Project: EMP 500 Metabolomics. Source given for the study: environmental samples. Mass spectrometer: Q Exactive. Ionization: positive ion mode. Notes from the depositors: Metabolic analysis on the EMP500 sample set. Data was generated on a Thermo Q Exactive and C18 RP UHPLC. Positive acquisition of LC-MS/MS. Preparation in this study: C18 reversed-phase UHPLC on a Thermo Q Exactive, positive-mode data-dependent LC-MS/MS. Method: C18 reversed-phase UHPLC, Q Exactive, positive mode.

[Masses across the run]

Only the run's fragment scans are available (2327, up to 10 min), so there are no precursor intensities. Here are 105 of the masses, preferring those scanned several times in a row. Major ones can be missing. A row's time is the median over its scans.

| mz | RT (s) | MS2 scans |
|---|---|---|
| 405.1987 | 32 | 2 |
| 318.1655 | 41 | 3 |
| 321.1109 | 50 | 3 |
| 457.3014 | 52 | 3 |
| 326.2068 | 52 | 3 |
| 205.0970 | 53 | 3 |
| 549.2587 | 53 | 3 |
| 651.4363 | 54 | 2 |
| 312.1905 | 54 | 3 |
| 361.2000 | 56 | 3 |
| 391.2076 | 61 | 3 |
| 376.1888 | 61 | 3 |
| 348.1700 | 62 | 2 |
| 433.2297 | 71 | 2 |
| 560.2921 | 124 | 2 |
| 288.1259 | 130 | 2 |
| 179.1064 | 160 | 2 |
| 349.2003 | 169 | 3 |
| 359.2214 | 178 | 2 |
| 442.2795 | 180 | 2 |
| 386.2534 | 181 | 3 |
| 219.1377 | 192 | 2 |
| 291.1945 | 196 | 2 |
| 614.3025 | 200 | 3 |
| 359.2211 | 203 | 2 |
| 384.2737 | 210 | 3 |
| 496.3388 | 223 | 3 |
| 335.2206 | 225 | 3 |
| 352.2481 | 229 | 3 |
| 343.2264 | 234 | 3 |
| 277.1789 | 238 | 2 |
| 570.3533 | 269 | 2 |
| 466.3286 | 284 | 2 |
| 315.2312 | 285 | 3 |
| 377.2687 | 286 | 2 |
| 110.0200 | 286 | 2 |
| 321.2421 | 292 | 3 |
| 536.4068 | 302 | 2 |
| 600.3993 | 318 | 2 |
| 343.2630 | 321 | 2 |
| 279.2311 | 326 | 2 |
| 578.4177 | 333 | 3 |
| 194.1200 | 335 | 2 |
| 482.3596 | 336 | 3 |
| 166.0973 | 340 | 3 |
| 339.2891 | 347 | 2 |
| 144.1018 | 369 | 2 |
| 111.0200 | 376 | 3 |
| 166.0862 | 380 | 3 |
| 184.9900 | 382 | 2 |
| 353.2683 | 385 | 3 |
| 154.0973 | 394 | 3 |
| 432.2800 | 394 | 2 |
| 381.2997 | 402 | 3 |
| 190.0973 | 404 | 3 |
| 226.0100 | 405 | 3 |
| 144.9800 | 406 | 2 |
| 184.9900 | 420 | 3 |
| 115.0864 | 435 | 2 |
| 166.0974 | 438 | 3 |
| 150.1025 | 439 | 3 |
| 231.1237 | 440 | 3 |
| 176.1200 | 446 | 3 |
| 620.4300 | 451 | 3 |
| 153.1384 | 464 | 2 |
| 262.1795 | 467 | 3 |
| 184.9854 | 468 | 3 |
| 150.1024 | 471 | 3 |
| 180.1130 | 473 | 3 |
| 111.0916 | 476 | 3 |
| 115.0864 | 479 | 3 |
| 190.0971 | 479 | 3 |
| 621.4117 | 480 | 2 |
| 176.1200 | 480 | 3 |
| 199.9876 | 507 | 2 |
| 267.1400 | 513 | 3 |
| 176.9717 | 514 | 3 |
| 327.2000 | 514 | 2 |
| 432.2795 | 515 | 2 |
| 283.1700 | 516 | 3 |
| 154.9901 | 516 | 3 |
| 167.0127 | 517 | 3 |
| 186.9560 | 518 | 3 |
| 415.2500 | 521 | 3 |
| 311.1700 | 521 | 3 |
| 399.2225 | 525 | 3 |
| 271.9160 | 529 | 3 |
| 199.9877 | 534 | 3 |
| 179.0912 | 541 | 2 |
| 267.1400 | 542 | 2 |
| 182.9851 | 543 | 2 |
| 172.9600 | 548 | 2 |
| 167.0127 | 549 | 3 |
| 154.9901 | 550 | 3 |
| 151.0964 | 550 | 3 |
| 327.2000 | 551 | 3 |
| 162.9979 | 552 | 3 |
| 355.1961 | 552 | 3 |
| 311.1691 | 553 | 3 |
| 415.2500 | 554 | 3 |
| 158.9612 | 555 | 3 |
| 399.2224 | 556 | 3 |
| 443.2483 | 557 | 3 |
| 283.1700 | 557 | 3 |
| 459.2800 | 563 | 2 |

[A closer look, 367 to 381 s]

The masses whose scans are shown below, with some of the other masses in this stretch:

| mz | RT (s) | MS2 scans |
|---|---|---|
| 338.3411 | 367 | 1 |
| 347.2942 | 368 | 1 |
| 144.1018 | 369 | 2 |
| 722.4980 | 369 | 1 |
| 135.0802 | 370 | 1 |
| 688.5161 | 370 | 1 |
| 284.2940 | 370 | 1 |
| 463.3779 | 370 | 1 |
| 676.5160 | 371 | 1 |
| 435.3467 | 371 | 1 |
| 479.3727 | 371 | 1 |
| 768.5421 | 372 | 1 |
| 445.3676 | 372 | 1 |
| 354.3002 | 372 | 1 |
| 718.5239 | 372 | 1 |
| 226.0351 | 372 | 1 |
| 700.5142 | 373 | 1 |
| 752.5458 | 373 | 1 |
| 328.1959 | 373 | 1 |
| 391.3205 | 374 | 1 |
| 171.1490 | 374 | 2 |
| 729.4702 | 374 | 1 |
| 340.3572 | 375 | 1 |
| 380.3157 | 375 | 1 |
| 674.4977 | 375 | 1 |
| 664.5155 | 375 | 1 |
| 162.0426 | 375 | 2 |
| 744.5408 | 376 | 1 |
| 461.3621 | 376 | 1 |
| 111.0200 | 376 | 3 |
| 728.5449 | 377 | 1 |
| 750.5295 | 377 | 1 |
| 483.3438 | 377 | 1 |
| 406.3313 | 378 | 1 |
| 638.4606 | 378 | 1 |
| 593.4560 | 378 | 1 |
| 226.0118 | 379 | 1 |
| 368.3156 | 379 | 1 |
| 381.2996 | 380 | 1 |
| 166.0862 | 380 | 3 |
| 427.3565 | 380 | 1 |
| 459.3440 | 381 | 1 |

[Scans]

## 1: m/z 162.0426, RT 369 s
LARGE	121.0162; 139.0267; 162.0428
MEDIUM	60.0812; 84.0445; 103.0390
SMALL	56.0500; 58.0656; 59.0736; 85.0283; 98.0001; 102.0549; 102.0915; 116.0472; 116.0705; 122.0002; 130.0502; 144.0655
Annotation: Reads as calcium adduct ion (CaC2H10N4O2+). Confidence 0.67.

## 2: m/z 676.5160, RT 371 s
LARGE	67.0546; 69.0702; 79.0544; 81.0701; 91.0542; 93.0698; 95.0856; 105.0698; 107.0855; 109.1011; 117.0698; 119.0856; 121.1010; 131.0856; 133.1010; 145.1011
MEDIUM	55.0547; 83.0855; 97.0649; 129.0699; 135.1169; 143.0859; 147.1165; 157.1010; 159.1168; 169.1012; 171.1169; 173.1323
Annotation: Likely formula C40H66O7 ([M+NH4]+, ion C40H70NO7+). Confidence 0.72.
Annotated peaks:
- 55.0547 C4H7+
- 67.0546 C5H7+
- 69.0702 C5H9+
- 79.0544 C6H7+
- 81.0701 C6H9+
- 83.0855 C6H11+
- 91.0542 C7H7+
- 93.0698 C7H9+
- 95.0856 C7H11+
- 97.0649 C6H9O+
- 105.0698 C8H9+
- 107.0855 C8H11+
- 109.1011 C8H13+
- 117.0698 C9H9+
- 119.0856 C9H11+
- 121.1010 C9H13+
- 129.0699 C10H9+
- 131.0856 C10H11+
- 133.1010 C10H13+
- 135.1169 C10H15+
- 143.0859 C11H11+
- 145.1011 C11H13+
- 147.1165 C11H15+
- 157.1010 C12H13+
- 159.1168 C12H15+
- 169.1012 C13H13+
- 171.1169 C13H15+
- 173.1323 C13H17+

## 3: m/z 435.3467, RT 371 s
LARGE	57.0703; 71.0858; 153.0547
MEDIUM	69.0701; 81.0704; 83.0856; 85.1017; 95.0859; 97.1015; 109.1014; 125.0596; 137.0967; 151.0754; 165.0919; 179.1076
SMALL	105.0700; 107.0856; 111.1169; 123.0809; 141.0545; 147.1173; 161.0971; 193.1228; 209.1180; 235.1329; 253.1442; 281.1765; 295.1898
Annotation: Ion formula C27H47O4+; adduct and structure open. Confidence 0.98.
Annotated peaks:
- 57.0703 C4H9+
- 69.0701 C5H9+
- 71.0858 C5H11+
- 81.0704 C6H9+
- 83.0856 C6H11+
- 85.1017 C6H13+
- 95.0859 C7H11+
- 97.1015 C7H13+
- 105.0700 C8H9+
- 107.0856 C8H11+
- 109.1014 C8H13+
- 111.1169 C8H15+
- 123.0809 C8H11O+
- 125.0596 C7H9O2+
- 137.0967 C9H13O+
- 141.0545 C7H9O3+
- 147.1173 C11H15+
- 151.0754 C9H11O2+
- 153.0547 C8H9O3+
- 165.0919 C10H13O2+
- 193.1228 C12H17O2+
- 209.1180 C12H17O3+
- 235.1329 C14H19O3+
- 253.1442 C14H21O4+
- 295.1898 C17H27O4+

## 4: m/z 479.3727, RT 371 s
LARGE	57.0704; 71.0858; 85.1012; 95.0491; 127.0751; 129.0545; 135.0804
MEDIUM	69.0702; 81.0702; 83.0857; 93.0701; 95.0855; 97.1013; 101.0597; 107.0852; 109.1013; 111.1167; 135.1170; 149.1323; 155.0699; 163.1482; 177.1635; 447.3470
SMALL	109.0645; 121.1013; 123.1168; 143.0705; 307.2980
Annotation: Ion formula probably C29H51O5+. Another ion of the same compound would help confirm this. Confidence 0.85.
Annotated peaks:
- 57.0704 C4H9+
- 69.0702 C5H9+
- 71.0858 C5H11+
- 81.0702 C6H9+
- 83.0857 C6H11+
- 85.1012 C6H13+
- 93.0701 C7H9+
- 95.0491 C6H7O+
- 95.0855 C7H11+
- 97.1013 C7H13+
- 101.0597 C5H9O2+
- 107.0852 C8H11+
- 109.0645 C7H9O+
- 109.1013 C8H13+
- 111.1167 C8H15+
- 121.1013 C9H13+
- 123.1168 C9H15+
- 127.0751 C7H11O2+
- 129.0545 C6H9O3+
- 135.0804 C9H11O+
- 135.1170 C10H15+
- 143.0705 C7H11O3+
- 149.1323 C11H17+
- 155.0699 C8H11O3+
- 163.1482 C12H19+
- 177.1635 C13H21+
- 307.2980 C21H39O+
- 447.3470 C28H47O4+ (CH4O lost)

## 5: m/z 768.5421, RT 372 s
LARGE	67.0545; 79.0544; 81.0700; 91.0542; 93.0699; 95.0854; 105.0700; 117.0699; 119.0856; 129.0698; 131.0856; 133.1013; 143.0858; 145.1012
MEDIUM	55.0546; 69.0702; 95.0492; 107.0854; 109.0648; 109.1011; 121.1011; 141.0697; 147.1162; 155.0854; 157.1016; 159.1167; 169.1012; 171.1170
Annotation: Small ions: 171.1170 C13H15+, 169.1012 C13H13+, 159.1167 C12H15+, 157.1016 C12H13+, 155.0854 C12H11+, 147.1162 C11H15+, 145.1012 C11H13+, 143.0858 C11H11+, 141.0697 C11H9+, 133.1013 C10H13+, 131.0856 C10H11+, 129.0698 C10H9+, 121.1011 C9H13+, 119.0856 C9H11+, 117.0699 C9H9+, 109.1011 C8H13+, 109.0648 C7H9O+, 107.0854 C8H11+, 105.0700 C8H9+, 95.0854 C7H11+, 95.0492 C6H7O+, 93.0699 C7H9+, 91.0542 C7H7+, 81.0700 C6H9+, 79.0544 C6H7+, 69.0702 C5H9+, 67.0545 C5H7+, 55.0546 C4H7+.

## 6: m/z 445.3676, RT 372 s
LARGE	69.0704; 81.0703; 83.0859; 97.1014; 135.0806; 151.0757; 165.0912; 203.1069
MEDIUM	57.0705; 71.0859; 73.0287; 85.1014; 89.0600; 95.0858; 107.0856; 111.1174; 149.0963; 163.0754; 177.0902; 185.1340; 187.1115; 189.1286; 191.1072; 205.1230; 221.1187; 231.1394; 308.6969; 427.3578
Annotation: Ion formula C29H49O3+; adduct and structure open. Confidence 0.98. Likely class: Prenol lipids.
Annotated peaks:
- 57.0705 C4H9+
- 69.0704 C5H9+
- 71.0859 C5H11+
- 73.0287 C3H5O2+
- 81.0703 C6H9+
- 83.0859 C6H11+
- 85.1014 C6H13+
- 95.0858 C7H11+
- 97.1014 C7H13+
- 107.0856 C8H11+
- 111.1174 C8H15+
- 135.0806 C9H11O+
- 149.0963 C10H13O+
- 151.0757 C9H11O2+
- 163.0754 C10H11O2+
- 165.0912 C10H13O2+
- 177.0902 C11H13O2+
- 187.1115 C13H15O+
- 191.1072 C12H15O2+
- 203.1069 C13H15O2+
- 205.1230 C13H17O2+
- 427.3578 C29H47O2+ (H2O lost)

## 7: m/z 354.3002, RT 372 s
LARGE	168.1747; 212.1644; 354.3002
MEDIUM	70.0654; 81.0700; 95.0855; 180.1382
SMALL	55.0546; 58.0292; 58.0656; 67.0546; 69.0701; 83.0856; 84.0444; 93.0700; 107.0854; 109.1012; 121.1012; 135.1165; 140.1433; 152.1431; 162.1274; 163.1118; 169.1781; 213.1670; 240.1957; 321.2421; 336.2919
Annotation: Ion formula C21H40NO3+; adduct and structure open. Confidence 0.99.
Annotated peaks:
- 58.0292 C2H4NO+
- 67.0546 C5H7+
- 69.0701 C5H9+
- 70.0654 C4H8N+
- 81.0700 C6H9+
- 84.0444 C4H6NO+
- 95.0855 C7H11+
- 109.1012 C8H13+
- 140.1433 C9H18N+
- 168.1747 C11H22N+
- 180.1382 C11H18NO+
- 212.1644 C12H22NO2+
- 240.1957 C14H26NO2+
- 354.3002 C21H40NO3+ precursor

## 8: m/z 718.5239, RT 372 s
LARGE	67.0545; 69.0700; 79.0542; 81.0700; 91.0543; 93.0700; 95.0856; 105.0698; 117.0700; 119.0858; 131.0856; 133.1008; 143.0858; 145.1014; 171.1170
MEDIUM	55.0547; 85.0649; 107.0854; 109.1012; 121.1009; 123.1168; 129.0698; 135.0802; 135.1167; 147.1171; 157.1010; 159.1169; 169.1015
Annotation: Candidate ion formulas, none certain: C42H72NO8+, score 0.81. Top candidate: [M+H]+ of C42H71NO8. Under C42H72NO8+: fragments: 171.1170 C13H15+, 169.1015 C13H13+, 159.1169 C12H15+, 157.1010 C12H13+, 147.1171 C11H15+, 145.1014 C11H13+, 143.0858 C11H11+, 135.1167 C10H15+, 135.0802 C9H11O+, 133.1008 C10H13+, 131.0856 C10H11+, 129.0698 C10H9+, 123.1168 C9H15+, 121.1009 C9H13+, 119.0858 C9H11+, 117.0700 C9H9+, 109.1012 C8H13+, 107.0854 C8H11+, 105.0698 C8H9+, 95.0856 C7H11+, 93.0700 C7H9+, 91.0543 C7H7+, 85.0649 C5H9O+, 81.0700 C6H9+, 79.0542 C6H7+, 69.0700 C5H9+, 67.0545 C5H7+, 55.0547 C4H7+.

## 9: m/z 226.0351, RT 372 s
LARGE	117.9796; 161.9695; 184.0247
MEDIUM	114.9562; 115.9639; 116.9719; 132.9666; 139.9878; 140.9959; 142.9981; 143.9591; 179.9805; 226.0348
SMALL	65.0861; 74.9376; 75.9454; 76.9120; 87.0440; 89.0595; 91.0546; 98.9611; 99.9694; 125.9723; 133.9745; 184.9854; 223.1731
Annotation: Likely inorganic or metal-containing ion. This scan alone may not settle the call. Confidence 0.78.

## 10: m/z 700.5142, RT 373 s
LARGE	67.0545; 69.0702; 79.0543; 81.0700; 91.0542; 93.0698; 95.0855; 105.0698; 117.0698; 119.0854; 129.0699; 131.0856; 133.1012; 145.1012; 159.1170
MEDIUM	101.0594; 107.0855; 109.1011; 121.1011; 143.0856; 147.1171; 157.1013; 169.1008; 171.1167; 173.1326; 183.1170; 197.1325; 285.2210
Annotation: Ion formula probably C42H70NO7+. Confidence 0.55.
Annotated peaks:
- 67.0545 C5H7+
- 69.0702 C5H9+
- 79.0543 C6H7+
- 81.0700 C6H9+
- 91.0542 C7H7+
- 93.0698 C7H9+
- 95.0855 C7H11+
- 101.0594 C5H9O2+
- 105.0698 C8H9+
- 107.0855 C8H11+
- 109.1011 C8H13+
- 117.0698 C9H9+
- 119.0854 C9H11+
- 121.1011 C9H13+
- 129.0699 C10H9+
- 131.0856 C10H11+
- 133.1012 C10H13+
- 143.0856 C11H11+
- 145.1012 C11H13+
- 147.1171 C11H15+
- 157.1013 C12H13+
- 159.1170 C12H15+
- 169.1008 C13H13+
- 171.1167 C13H15+
- 173.1326 C13H17+
- 183.1170 C14H15+
- 197.1325 C15H17+
- 285.2210 C20H29O+

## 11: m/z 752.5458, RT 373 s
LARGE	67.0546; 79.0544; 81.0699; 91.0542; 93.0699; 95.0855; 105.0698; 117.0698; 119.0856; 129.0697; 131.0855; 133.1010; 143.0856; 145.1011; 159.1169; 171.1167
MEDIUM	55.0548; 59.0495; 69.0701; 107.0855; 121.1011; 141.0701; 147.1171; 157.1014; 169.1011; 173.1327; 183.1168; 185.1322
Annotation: Ion formula probably C46H74NO7+. Confidence 0.53.
Annotated peaks:
- 55.0548 C4H7+
- 59.0495 C3H7O+
- 67.0546 C5H7+
- 69.0701 C5H9+
- 79.0544 C6H7+
- 81.0699 C6H9+
- 91.0542 C7H7+
- 93.0699 C7H9+
- 95.0855 C7H11+
- 105.0698 C8H9+
- 107.0855 C8H11+
- 117.0698 C9H9+
- 119.0856 C9H11+
- 121.1011 C9H13+
- 129.0697 C10H9+
- 131.0855 C10H11+
- 133.1010 C10H13+
- 141.0701 C11H9+
- 143.0856 C11H11+
- 145.1011 C11H13+
- 147.1171 C11H15+
- 157.1014 C12H13+
- 159.1169 C12H15+
- 169.1011 C13H13+
- 171.1167 C13H15+
- 173.1327 C13H17+
- 183.1168 C14H15+
- 185.1322 C14H17+

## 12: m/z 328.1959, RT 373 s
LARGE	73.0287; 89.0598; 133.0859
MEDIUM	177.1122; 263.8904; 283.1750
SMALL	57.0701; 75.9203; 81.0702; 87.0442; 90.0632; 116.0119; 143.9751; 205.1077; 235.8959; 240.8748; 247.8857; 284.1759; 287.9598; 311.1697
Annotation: [M+NH4]+ of C13H26O8, probably O=COCCOCCOCCOCCOCCOCCO. Confidence 0.75. Likely class: Carboxylic acids and derivatives.
Structure candidates for C13H26O8 [M+NH4]+, most likely first:
- O=COCCOCCOCCOCCOCCOCCO (0.75)
- none of these (0.25)
Annotated peaks:
- 73.0287 C3H5O2+
- 89.0598 C4H9O2+ from *CCOCCO
- 133.0859 C6H13O3+ from *CCOCCOCCO
- 177.1122 C8H17O4+ from *CCOCCOCCOCCO
- 283.1750 C12H27O7+ (CH3NO lost)
- 311.1697 C13H27O8+ (NH3 lost)

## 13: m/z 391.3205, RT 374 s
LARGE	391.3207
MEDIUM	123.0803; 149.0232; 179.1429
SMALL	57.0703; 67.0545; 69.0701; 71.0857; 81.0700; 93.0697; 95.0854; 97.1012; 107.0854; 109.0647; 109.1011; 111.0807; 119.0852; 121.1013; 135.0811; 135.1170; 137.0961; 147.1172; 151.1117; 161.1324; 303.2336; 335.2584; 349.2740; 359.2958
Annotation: Likely formula C25H42O3 ([M+H]+, ion C25H43O3+). Confidence 0.77.
Structure candidates for C25H42O3 [M+H]+, most likely first:
- CCCCCc1oc(C=CCCCCCCCCCCC(=O)OC)c(C)c1C (in silico) (0.20)
- none of these (0.80)
Annotated peaks:
- 57.0703 C4H9+
- 67.0545 C5H7+
- 69.0701 C5H9+
- 71.0857 C5H11+
- 81.0700 C6H9+
- 93.0697 C7H9+
- 95.0854 C7H11+
- 97.1012 C7H13+
- 107.0854 C8H11+
- 109.0647 C7H9O+
- 109.1011 C8H13+
- 111.0807 C7H11O+
- 119.0852 C9H11+
- 121.1013 C9H13+
- 123.0803 C8H11O+
- 135.0811 C9H11O+
- 135.1170 C10H15+
- 137.0961 C9H13O+
- 147.1172 C11H15+
- 151.1117 C10H15O+
- 161.1324 C12H17+
- 179.1429 C12H19O+
- 335.2584 C21H35O3+ (C4H8 lost)
- 349.2740 C22H37O3+ (C3H6 lost)
- 359.2958 C24H39O2+ (CH4O lost)
- 391.3207 C25H43O3+ precursor

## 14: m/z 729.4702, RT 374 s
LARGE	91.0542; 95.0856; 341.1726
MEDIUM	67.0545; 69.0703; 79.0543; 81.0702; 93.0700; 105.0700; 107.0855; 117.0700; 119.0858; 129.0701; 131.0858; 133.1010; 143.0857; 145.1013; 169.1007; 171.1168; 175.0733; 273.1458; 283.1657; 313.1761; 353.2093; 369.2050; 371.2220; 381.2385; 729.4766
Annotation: Candidate ion formulas, none certain: C39H70O10P+, score 0.54. Top candidate: [M+H]+ of C39H69O10P. Under C39H70O10P+: fragment formulas: 381.2385 C18H38O6P+, 371.2220 C23H31O4+, 313.1761 C13H30O6P+, 283.1657 C12H28O5P+, 273.1458 C10H26O6P+, 171.1168 C13H15+, 169.1007 C13H13+, 145.1013 C11H13+, 143.0857 C11H11+, 133.1010 C10H13+, 131.0858 C10H11+, 129.0701 C10H9+, 119.0858 C9H11+, 117.0700 C9H9+, 107.0855 C8H11+, 105.0700 C8H9+, 95.0856 C7H11+, 93.0700 C7H9+, 91.0542 C7H7+, 81.0702 C6H9+, 79.0543 C6H7+, 69.0703 C5H9+, 67.0545 C5H7+.

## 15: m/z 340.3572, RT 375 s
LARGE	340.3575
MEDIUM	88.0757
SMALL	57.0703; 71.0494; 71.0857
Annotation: Likely formula C22H45NO ([M+H]+, ion C22H46NO+). Confidence 0.99.
Structure candidates for C22H45NO [M+H]+, most likely first:
- N-octadecylbutanamide, CCCCCCCCCCCCCCCCCCNC(=O)CCC (0.47)
- 2-methyl-N-octadecylpropanamide, CCCCCCCCCCCCCCCCCCNC(=O)C(C)C (0.04)
- none of these (0.49)
Annotated peaks:
- 57.0703 C4H9+
- 71.0494 C4H7O+
- 71.0857 C5H11+
- 88.0757 C4H10NO+
- 340.3575 C22H46NO+ precursor

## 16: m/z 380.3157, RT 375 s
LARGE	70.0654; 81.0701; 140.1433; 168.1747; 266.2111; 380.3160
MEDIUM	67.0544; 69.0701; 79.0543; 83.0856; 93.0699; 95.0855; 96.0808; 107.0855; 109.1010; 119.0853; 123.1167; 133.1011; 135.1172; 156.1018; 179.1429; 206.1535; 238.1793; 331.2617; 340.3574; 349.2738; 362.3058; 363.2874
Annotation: Ion formula C23H42NO3+; adduct and structure open. Confidence 0.98.
Annotated peaks:
- 67.0544 C5H7+
- 69.0701 C5H9+
- 70.0654 C4H8N+
- 79.0543 C6H7+
- 81.0701 C6H9+
- 83.0856 C6H11+
- 93.0699 C7H9+
- 95.0855 C7H11+
- 96.0808 C6H10N+
- 107.0855 C8H11+
- 109.1010 C8H13+
- 119.0853 C9H11+
- 123.1167 C9H15+
- 133.1011 C10H13+
- 135.1172 C10H15+
- 140.1433 C9H18N+
- 156.1018 C8H14NO2+
- 168.1747 C11H22N+
- 179.1429 C12H19O+
- 206.1535 C13H20NO+
- 238.1793 C14H24NO2+
- 266.2111 C16H28NO2+
- 331.2617 C22H35O2+
- 349.2738 C22H37O3+ (CH5N lost)
- 362.3058 C23H40NO2+ (H2O lost)
- 363.2874 C23H39O3+ (NH3 lost)
- 380.3160 C23H42NO3+ precursor

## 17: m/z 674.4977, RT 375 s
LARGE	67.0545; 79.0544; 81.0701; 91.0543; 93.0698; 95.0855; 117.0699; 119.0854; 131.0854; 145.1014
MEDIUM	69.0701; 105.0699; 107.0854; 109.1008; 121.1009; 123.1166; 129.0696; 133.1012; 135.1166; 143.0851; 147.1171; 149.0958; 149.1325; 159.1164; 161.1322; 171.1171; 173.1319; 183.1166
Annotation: Ion formula probably C40H68NO7+. Confidence 0.57.
Annotated peaks:
- 67.0545 C5H7+
- 69.0701 C5H9+
- 79.0544 C6H7+
- 81.0701 C6H9+
- 91.0543 C7H7+
- 93.0698 C7H9+
- 95.0855 C7H11+
- 105.0699 C8H9+
- 107.0854 C8H11+
- 109.1008 C8H13+
- 117.0699 C9H9+
- 119.0854 C9H11+
- 121.1009 C9H13+
- 123.1166 C9H15+
- 129.0696 C10H9+
- 131.0854 C10H11+
- 133.1012 C10H13+
- 135.1166 C10H15+
- 143.0851 C11H11+
- 145.1014 C11H13+
- 147.1171 C11H15+
- 149.0958 C10H13O+
- 149.1325 C11H17+
- 159.1164 C12H15+
- 161.1322 C12H17+
- 171.1171 C13H15+
- 173.1319 C13H17+
- 183.1166 C14H15+

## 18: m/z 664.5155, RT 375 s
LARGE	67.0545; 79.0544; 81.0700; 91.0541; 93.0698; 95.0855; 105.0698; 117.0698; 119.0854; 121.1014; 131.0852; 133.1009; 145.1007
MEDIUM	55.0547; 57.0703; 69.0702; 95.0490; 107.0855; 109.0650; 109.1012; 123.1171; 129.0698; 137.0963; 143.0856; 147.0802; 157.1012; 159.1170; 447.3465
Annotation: Candidate ion formulas, none certain: C39H70NO7+, score 0.51. Under C39H70NO7+: fragment formulas: 447.3465 C28H47O4+, 159.1170 C12H15+, 157.1012 C12H13+, 147.0802 C10H11O+, 145.1007 C11H13+, 143.0856 C11H11+, 137.0963 C9H13O+, 133.1009 C10H13+, 131.0852 C10H11+, 129.0698 C10H9+, 123.1171 C9H15+, 121.1014 C9H13+, 119.0854 C9H11+, 117.0698 C9H9+, 109.1012 C8H13+, 109.0650 C7H9O+, 107.0855 C8H11+, 105.0698 C8H9+, 95.0855 C7H11+, 95.0490 C6H7O+, 93.0698 C7H9+, 91.0541 C7H7+, 81.0700 C6H9+, 79.0544 C6H7+, 69.0702 C5H9+, 67.0545 C5H7+, 57.0703 C4H9+, 55.0547 C4H7+.

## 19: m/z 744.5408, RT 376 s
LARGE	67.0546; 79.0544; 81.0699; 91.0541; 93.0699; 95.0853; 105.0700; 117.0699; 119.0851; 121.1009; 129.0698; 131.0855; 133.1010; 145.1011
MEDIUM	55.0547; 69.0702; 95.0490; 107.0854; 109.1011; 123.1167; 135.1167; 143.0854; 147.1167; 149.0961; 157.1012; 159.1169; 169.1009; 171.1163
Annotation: Candidate ion formulas, none certain: C44H74NO8+, score 0.66. Top candidate: [M+H]+ of C44H73NO8. Under C44H74NO8+: fragment formulas: 171.1163 C13H15+, 169.1009 C13H13+, 159.1169 C12H15+, 157.1012 C12H13+, 149.0961 C10H13O+, 147.1167 C11H15+, 145.1011 C11H13+, 143.0854 C11H11+, 135.1167 C10H15+, 133.1010 C10H13+, 131.0855 C10H11+, 129.0698 C10H9+, 123.1167 C9H15+, 121.1009 C9H13+, 119.0851 C9H11+, 117.0699 C9H9+, 109.1011 C8H13+, 107.0854 C8H11+, 105.0700 C8H9+, 95.0853 C7H11+, 95.0490 C6H7O+, 93.0699 C7H9+, 91.0541 C7H7+, 81.0699 C6H9+, 79.0544 C6H7+, 69.0702 C5H9+, 67.0546 C5H7+, 55.0547 C4H7+.

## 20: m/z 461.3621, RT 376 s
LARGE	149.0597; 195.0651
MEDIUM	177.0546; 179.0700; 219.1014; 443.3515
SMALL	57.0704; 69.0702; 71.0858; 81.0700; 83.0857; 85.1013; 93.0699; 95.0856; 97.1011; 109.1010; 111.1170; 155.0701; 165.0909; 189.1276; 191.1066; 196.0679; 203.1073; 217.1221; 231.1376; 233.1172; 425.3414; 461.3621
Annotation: Ion formula probably C29H49O4+. Confidence 0.86. Likely class: Prenol lipids.
Annotated peaks:
- 57.0704 C4H9+
- 69.0702 C5H9+
- 71.0858 C5H11+
- 83.0857 C6H11+
- 93.0699 C7H9+
- 95.0856 C7H11+
- 97.1011 C7H13+
- 111.1170 C8H15+
- 149.0597 C9H9O2+
- 165.0909 C10H13O2+
- 177.0546 C10H9O3+
- 179.0700 C10H11O3+
- 189.1276 C13H17O+
- 191.1066 C12H15O2+
- 195.0651 C10H11O4+
- 203.1073 C13H15O2+
- 217.1221 C14H17O2+
- 219.1014 C13H15O3+
- 231.1376 C15H19O2+
- 233.1172 C14H17O3+
- 425.3414 C29H45O2+ (2 H2O lost)
- 443.3515 C29H47O3+ (H2O lost)
- 461.3621 C29H49O4+ precursor

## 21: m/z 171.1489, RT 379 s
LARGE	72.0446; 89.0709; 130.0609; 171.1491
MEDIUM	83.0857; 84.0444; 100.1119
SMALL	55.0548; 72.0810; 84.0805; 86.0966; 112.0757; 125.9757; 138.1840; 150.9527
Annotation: Likely formula C9H18N2O ([M+H]+, ion C9H19N2O+). Confidence 0.92.
Annotated peaks:
- 55.0548 C4H7+
- 72.0446 C3H6NO+ (C6H13N lost)
- 72.0810 C4H10N+ (C5H9NO lost)
- 83.0857 C6H11+ (C3H8N2O lost)
- 84.0444 C4H6NO+ (C5H13N lost)
- 89.0709 C3H9N2O+ (C6H10 lost)
- 100.1119 C6H14N+ (C3H5NO lost)
- 171.1491 C9H19N2O+ precursor

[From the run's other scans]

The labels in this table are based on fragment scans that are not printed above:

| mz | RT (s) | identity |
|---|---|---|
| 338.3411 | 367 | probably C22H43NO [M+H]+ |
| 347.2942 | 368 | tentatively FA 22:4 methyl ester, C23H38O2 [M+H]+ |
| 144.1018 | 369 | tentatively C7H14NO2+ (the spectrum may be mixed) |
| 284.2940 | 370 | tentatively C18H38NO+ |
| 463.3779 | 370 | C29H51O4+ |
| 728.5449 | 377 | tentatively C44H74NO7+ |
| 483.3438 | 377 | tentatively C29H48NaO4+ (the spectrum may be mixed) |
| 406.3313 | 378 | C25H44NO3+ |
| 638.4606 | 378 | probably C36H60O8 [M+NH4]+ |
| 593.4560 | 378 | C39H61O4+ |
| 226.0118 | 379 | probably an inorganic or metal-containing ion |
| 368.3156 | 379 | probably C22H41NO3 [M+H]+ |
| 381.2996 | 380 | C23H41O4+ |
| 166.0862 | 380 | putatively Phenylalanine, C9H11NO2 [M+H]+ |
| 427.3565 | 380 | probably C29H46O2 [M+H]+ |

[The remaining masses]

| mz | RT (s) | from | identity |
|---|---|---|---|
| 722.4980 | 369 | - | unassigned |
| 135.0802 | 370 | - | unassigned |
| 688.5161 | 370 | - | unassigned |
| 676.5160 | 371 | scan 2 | probably C40H66O7 [M+NH4]+ |
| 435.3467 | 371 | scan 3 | C27H47O4+ |
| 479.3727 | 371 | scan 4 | tentatively C29H51O5+ |
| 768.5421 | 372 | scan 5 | unassigned |
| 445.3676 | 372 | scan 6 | C29H49O3+ |
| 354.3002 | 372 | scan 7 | C21H40NO3+ |
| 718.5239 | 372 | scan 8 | unassigned |
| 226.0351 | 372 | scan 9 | probably an inorganic or metal-containing ion |
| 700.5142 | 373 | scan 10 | tentatively C42H70NO7+ |
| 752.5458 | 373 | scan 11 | tentatively C46H74NO7+ |
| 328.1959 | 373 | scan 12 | likely O=COCCOCCOCCOCCOCCOCCO, C13H26O8 [M+NH4]+, usually a lab contaminant |
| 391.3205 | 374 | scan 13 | probably C25H42O3 [M+H]+ |
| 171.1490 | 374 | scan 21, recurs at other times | probably C9H18N2O [M+H]+ (perhaps background, or a peak's tail) |
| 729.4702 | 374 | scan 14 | unassigned |
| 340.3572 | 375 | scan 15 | probably C22H45NO [M+H]+ |
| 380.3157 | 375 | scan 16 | C23H42NO3+ |
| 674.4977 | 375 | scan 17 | tentatively C40H68NO7+ |
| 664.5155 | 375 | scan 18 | unassigned |
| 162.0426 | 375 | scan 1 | probably a calcium adduct ion |
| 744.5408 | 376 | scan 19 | unassigned |
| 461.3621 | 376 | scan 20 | tentatively C29H49O4+ |
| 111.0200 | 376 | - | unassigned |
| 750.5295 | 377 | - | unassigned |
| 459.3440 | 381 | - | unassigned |